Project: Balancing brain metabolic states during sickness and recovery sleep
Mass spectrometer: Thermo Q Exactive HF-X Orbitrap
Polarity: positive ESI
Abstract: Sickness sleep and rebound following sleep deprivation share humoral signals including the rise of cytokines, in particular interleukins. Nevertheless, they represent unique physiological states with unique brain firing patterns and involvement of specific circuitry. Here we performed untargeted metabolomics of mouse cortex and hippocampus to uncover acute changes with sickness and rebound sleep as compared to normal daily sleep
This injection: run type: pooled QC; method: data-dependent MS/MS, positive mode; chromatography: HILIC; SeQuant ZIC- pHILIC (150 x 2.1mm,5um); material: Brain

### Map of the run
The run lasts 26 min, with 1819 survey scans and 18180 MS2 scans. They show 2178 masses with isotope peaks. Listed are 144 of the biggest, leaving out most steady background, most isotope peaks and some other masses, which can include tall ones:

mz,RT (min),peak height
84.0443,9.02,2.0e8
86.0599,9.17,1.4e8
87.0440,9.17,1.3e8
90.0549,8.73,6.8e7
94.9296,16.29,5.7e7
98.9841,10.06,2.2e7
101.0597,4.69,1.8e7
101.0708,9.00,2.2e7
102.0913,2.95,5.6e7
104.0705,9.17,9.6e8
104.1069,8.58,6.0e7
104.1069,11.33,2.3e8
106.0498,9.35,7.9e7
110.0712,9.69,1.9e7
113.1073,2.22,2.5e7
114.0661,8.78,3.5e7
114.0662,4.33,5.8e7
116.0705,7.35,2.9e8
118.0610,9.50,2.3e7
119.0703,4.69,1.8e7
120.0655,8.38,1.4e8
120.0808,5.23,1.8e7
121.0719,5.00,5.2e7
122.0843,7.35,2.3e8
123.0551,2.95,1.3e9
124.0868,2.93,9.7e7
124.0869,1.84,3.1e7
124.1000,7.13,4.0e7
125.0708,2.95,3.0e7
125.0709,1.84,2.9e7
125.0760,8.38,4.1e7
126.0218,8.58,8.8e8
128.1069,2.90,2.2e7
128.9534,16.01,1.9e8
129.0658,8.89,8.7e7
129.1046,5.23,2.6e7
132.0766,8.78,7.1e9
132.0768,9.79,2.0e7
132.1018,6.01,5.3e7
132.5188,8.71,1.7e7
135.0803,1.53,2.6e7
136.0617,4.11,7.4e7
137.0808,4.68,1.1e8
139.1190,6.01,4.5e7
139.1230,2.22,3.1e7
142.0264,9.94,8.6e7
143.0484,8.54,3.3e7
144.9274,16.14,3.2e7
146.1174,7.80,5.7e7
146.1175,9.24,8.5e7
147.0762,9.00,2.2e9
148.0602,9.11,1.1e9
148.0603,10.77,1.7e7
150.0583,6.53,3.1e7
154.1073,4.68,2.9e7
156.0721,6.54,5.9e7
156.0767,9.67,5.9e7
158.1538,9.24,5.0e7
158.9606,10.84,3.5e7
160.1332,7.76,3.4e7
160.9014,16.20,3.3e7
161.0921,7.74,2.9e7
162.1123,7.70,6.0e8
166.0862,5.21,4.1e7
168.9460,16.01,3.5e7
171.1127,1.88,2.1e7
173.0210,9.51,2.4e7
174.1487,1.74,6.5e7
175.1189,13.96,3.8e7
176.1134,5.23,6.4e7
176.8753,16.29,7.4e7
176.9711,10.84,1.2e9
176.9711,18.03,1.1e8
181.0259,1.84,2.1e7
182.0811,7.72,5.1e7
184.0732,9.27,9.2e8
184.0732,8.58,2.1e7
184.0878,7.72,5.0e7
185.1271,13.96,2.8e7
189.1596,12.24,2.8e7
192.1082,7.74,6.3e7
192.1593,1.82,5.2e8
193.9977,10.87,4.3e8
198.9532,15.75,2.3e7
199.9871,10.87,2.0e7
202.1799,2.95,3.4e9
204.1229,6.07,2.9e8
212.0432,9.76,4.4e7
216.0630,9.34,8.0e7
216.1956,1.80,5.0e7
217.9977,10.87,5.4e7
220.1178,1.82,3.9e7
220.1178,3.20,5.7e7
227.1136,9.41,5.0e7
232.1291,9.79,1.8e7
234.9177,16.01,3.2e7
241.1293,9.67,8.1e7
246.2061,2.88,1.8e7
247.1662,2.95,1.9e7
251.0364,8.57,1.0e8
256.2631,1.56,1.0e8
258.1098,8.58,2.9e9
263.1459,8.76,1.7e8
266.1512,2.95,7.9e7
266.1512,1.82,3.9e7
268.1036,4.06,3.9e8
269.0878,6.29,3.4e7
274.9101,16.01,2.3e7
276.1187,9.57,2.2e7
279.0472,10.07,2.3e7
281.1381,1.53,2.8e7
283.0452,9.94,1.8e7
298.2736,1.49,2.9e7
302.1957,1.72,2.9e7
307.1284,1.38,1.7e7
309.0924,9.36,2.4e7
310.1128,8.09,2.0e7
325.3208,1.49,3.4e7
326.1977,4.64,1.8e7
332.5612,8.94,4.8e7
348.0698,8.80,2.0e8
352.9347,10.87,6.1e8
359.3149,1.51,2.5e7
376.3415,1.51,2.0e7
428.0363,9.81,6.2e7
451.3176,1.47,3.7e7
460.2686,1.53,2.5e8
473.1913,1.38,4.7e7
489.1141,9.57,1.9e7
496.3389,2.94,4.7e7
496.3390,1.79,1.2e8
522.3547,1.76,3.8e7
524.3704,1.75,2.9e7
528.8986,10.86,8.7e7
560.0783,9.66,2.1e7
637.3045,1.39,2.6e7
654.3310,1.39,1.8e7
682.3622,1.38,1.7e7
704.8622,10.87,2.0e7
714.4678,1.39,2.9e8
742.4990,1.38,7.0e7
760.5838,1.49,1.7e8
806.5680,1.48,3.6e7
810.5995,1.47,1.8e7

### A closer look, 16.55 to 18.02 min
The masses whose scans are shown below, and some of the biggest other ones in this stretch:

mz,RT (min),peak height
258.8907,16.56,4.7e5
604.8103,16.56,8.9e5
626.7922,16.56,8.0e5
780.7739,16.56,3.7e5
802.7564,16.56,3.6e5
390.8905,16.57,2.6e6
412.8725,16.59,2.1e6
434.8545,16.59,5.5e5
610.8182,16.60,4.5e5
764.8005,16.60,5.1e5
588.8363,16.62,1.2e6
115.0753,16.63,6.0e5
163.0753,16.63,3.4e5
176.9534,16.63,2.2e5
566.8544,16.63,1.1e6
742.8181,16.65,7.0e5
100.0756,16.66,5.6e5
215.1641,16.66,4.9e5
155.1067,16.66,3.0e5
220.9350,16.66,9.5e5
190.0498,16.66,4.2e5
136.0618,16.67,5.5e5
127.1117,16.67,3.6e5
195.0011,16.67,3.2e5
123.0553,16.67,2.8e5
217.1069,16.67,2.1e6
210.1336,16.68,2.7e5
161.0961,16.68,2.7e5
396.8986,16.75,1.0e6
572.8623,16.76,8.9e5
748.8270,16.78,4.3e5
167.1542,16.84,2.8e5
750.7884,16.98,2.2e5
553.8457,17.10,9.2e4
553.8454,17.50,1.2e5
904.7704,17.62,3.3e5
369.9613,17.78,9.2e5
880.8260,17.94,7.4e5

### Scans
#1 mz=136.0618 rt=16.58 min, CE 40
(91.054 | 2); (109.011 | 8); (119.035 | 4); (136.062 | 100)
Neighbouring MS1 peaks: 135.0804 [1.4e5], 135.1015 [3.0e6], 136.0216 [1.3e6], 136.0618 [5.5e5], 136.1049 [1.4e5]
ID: Ion formula C5H6N5+; adduct and structure open. The spectrum may be mixed.

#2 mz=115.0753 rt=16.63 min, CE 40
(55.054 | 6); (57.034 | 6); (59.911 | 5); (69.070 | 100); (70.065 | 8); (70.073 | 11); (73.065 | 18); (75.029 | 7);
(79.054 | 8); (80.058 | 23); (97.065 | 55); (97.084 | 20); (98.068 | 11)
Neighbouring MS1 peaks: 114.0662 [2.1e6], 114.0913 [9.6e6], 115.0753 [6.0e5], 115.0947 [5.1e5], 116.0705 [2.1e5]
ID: Likely formula C6H10O2 ([M+H]+, ion C6H11O2+). (p = 0.99). Likely class: Lactones.
Structure candidates for C6H10O2 [M+H]+, most likely first: 26% Caprolactone, O=C1CCCCCO1 | 4% Hexane-2,5-dione, CC(=O)CCC(C)=O | 4% Gamma-Caprolactone, CCC1CCC(=O)O1 | 4% 3,4-hexanedione, CCC(=O)C(=O)CC | 62% other
Annotated peaks: 55.054 C4H7+ (loss of C2H4O2) | 57.034 C3H5O+ (loss of C3H6O) | 69.070 C5H9+ (loss of CH2O2) | 73.065 C4H9O+ (loss of C2H2O) | 79.054 C6H7+ (loss of 2 H2O) | 97.065 C6H9O+ (loss of H2O)

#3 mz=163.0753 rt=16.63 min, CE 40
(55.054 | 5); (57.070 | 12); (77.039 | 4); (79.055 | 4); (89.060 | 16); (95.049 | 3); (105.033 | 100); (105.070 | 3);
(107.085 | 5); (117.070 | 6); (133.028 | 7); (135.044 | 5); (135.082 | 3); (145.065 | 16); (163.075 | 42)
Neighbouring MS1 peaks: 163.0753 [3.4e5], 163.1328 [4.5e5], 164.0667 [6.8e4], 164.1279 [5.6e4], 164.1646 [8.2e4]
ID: Ion formula C10H11O2+; adduct and structure open. (p = 1.00).
Structure candidates for C10H10O2 [M+H]+, most likely first: 18% Benzoylacetone, CC(=O)CC(=O)c1ccccc1 | 82% other
Annotated peaks: 55.054 C4H7+ | 105.033 C7H5O+ (loss of C3H6O) | 107.085 C8H11+ (loss of C2O2) | 117.070 C9H9+ (loss of CH2O2) | 133.028 C8H5O2+ (loss of C2H6) | 135.044 C8H7O2+ (loss of C2H4) | 145.065 C10H9O+ (loss of H2O) | 163.075 precursor

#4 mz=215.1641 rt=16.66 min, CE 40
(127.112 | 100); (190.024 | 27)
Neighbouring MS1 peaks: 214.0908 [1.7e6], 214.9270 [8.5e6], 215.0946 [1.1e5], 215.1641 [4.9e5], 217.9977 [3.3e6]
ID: Ion formula C12H23O3+; adduct and structure open. This scan alone may not settle the call. (p = 0.95) The spectrum may be mixed.
Structure candidates for C12H22O3 [M+H]+, most likely first: 12% CCCCCCCC(=O)OCC=CCO (in silico) | 3% ethyl 3-oxodecanoate, CCCCCCCC(=O)CC(=O)OCC | 85% other
Annotated peaks: 127.112 C8H15O+ (loss of C4H8O2)

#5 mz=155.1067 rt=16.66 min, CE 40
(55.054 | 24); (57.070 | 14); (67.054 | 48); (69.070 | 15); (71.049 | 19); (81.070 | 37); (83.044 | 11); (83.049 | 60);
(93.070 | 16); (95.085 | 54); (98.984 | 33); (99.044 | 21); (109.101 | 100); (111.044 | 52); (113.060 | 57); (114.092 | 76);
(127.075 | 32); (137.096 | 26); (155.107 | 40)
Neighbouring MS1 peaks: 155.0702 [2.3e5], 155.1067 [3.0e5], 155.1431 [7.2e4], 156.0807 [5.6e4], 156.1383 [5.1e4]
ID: Likely formula C9H14O2 ([M+H]+, ion C9H15O2+). (p = 0.89) The spectrum may be mixed.
Annotated peaks: 55.054 C4H7+ | 57.070 C4H9+ (loss of C5H6O2) | 67.054 C5H7+ (loss of C4H8O2) | 69.070 C5H9+ (loss of C4H6O2) | 71.049 C4H7O+ (loss of C5H8O) | 81.070 C6H9+ (loss of C3H6O2) | 83.049 C5H7O+ (loss of C4H8O) | 93.070 C7H9+ (loss of C2H6O2) | 95.085 C7H11+ (loss of C2H4O2) | 99.044 C5H7O2+ (loss of C4H8) | 109.101 C8H13+ (loss of CH2O2) | 111.044 C6H7O2+ (loss of C3H8) | 113.060 C6H9O2+ (loss of C3H6) | 127.075 C7H11O2+ (loss of C2H4) | 137.096 C9H13O+ (loss of H2O) | 155.107 precursor

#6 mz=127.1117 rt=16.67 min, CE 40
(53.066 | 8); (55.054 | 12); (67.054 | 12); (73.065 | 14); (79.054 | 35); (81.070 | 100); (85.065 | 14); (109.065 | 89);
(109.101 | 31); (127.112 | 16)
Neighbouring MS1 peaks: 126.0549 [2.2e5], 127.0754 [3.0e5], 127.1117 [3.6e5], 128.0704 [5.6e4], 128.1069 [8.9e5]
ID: Likely formula C8H14O ([M+H]+, ion C8H15O+). (p = 0.93).
Annotated peaks: 55.054 C4H7+ (loss of C4H8O) | 67.054 C5H7+ (loss of C3H8O) | 73.065 C4H9O+ (loss of C4H6) | 79.054 C6H7+ | 81.070 C6H9+ (loss of C2H6O) | 85.065 C5H9O+ (loss of C3H6) | 109.101 C8H13+ (loss of H2O) | 127.112 precursor

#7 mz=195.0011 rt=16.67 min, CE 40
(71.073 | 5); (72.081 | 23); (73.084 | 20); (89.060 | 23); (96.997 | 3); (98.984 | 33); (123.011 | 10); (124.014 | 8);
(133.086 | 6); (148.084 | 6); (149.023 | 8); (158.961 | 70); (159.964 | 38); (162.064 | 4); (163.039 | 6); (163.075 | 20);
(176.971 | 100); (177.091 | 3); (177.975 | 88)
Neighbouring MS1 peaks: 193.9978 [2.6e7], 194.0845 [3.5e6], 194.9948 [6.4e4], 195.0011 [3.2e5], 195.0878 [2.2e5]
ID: Ion formula CH10NO6P2+; adduct and structure open. The selected precursor is its M+1 isotope peak. The spectrum may be mixed.

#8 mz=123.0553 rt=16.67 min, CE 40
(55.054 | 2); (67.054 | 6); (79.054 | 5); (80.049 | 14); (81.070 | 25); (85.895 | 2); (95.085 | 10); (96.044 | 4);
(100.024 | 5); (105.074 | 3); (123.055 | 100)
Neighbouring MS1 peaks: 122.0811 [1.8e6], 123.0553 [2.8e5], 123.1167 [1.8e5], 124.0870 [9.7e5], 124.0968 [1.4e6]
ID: Ion formula C6H7N2O+; adduct and structure open. The spectrum may be mixed.

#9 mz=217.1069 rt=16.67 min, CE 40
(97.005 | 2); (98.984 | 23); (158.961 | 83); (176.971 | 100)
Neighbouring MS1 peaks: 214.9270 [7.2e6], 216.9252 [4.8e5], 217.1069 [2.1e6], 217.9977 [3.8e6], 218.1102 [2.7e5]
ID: Reads as inorganic or metal-containing ion. (p = 0.80)

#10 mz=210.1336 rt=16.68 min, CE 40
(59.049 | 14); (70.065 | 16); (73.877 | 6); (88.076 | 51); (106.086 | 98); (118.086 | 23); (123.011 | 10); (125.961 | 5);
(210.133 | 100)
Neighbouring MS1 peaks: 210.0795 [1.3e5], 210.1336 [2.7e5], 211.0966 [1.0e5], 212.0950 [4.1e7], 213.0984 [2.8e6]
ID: Ion formula C8H20NO5+; adduct and structure open. (p = 1.00). Likely class: Organonitrogen compounds.
Annotated peaks: 59.049 C3H7O+ | 70.065 C4H8N+ | 88.076 C4H10NO+ | 106.086 C4H12NO2+ | 118.086 C5H12NO2+ (loss of C3H8O3) | 210.133 precursor

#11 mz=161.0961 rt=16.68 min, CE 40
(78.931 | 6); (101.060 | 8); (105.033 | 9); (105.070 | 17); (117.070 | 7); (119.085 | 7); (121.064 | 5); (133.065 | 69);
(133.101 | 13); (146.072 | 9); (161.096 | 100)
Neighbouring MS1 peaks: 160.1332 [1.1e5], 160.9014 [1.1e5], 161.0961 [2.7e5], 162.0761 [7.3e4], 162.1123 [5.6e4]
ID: Ion formula C11H13O+; adduct and structure open. (p = 1.00).
Annotated peaks: 105.033 C7H5O+ (loss of C4H8) | 105.070 C8H9+ (loss of C3H4O) | 117.070 C9H9+ (loss of C2H4O) | 119.085 C9H11+ (loss of C2H2O) | 121.064 C8H9O+ (loss of C3H4) | 133.065 C9H9O+ (loss of C2H4) | 133.101 C10H13+ (loss of CO) | 146.072 C10H10O+• | 161.096 precursor

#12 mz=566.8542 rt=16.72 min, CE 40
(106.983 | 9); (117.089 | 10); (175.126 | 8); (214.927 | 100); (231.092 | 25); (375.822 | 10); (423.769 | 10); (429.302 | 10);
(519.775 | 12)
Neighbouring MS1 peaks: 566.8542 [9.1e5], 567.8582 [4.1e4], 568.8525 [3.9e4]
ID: Reads as inorganic or metal-containing ion. (p = 0.65)

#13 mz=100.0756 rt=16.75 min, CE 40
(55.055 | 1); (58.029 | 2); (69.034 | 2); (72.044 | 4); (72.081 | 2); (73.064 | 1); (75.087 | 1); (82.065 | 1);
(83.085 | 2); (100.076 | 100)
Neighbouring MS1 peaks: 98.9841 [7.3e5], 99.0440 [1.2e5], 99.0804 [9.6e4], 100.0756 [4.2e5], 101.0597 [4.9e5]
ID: Ion formula C5H10NO+; adduct and structure open. (p = 0.99).
Annotated peaks: 55.055 C4H7+ (loss of CH3NO) | 58.029 C2H4NO+ (loss of C3H6) | 69.034 C4H5O+ (loss of CH5N) | 72.044 C3H6NO+ (loss of C2H4) | 72.081 C4H10N+ (loss of CO) | 73.064 C4H9O+ (loss of HCN) | 82.065 C5H8N+ (loss of H2O) | 100.076 precursor

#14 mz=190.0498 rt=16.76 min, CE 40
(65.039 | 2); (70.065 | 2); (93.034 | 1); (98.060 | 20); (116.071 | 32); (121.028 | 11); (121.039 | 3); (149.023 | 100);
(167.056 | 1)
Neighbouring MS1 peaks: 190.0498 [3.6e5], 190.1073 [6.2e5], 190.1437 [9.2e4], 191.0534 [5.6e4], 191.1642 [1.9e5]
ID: Ion formula probably C10H8NO3+. (p = 0.86) The spectrum may be mixed.
Annotated peaks: 121.028 C7H5O2+ (loss of C3H3NO) | 149.023 C8H5O3+ (loss of C2H3N)

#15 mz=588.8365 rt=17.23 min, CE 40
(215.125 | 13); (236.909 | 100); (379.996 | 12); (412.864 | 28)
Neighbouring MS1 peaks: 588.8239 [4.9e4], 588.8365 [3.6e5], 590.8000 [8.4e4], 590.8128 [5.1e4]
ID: Reads as inorganic or metal-containing ion. (p = 0.65)

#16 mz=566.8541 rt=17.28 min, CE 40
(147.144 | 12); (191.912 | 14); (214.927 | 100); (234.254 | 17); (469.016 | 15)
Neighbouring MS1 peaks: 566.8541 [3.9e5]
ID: Tentative formulas, best first: C10H11BrCl2KN4O12+, score 0.65. The first would be C10H11BrCl2N4O12 as [M+K]+. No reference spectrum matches.

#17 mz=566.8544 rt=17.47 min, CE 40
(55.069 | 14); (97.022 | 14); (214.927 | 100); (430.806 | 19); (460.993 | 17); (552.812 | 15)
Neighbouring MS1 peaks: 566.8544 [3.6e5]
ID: Reads as inorganic or metal-containing ion. (p = 0.65)

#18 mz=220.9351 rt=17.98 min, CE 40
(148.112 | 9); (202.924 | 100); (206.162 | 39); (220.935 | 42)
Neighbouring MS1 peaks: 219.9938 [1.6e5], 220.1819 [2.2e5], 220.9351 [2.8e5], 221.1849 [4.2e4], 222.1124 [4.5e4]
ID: Reads as inorganic or metal-containing ion. (p = 0.80)

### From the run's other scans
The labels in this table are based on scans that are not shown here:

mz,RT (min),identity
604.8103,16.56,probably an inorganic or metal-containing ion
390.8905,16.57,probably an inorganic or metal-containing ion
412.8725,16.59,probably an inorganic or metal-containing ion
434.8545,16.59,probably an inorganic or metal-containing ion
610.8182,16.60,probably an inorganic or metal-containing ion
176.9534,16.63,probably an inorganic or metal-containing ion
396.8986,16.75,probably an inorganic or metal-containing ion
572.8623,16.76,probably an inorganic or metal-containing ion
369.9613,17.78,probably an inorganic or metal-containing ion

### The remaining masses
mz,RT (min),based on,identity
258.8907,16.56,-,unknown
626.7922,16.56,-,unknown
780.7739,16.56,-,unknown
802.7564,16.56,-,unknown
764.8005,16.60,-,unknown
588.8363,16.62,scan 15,probably an inorganic or metal-containing ion
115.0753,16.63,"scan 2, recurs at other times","probably C6H10O2 [M+H]+ (perhaps background, or a peak's tail)"
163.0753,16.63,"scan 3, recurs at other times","C10H11O2+ (perhaps background, or a peak's tail)"
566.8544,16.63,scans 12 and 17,probably an inorganic or metal-containing ion
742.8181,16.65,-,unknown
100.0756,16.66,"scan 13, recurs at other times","C5H10NO+ (perhaps background, or a peak's tail)"
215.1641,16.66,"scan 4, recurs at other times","probably C12H23O3+ (the spectrum may be mixed) (perhaps background, or a peak's tail)"
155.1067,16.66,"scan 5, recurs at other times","probably C9H14O2 [M+H]+ (the spectrum may be mixed) (perhaps background, or a peak's tail)"
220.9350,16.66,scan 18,probably an inorganic or metal-containing ion
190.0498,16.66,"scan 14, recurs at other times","tentatively C10H8NO3+ (the spectrum may be mixed) (perhaps background, or a peak's tail)"
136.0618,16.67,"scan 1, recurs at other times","probably C5H6N5+ (the spectrum may be mixed) (perhaps background, or a peak's tail)"
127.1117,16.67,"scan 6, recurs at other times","probably C8H14O [M+H]+ (perhaps background, or a peak's tail)"
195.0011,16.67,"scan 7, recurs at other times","perhaps an isotope peak of CH10NO6P2+ (perhaps background, or a peak's tail)"
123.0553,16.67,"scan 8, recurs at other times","probably C6H7N2O+ (the spectrum may be mixed) (perhaps background, or a peak's tail)"
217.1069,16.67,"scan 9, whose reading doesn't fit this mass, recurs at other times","unknown (perhaps background, or a peak's tail)"
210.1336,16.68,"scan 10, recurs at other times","C8H20NO5+ (perhaps background, or a peak's tail)"
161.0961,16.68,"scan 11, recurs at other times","C11H13O+ (perhaps background, or a peak's tail)"
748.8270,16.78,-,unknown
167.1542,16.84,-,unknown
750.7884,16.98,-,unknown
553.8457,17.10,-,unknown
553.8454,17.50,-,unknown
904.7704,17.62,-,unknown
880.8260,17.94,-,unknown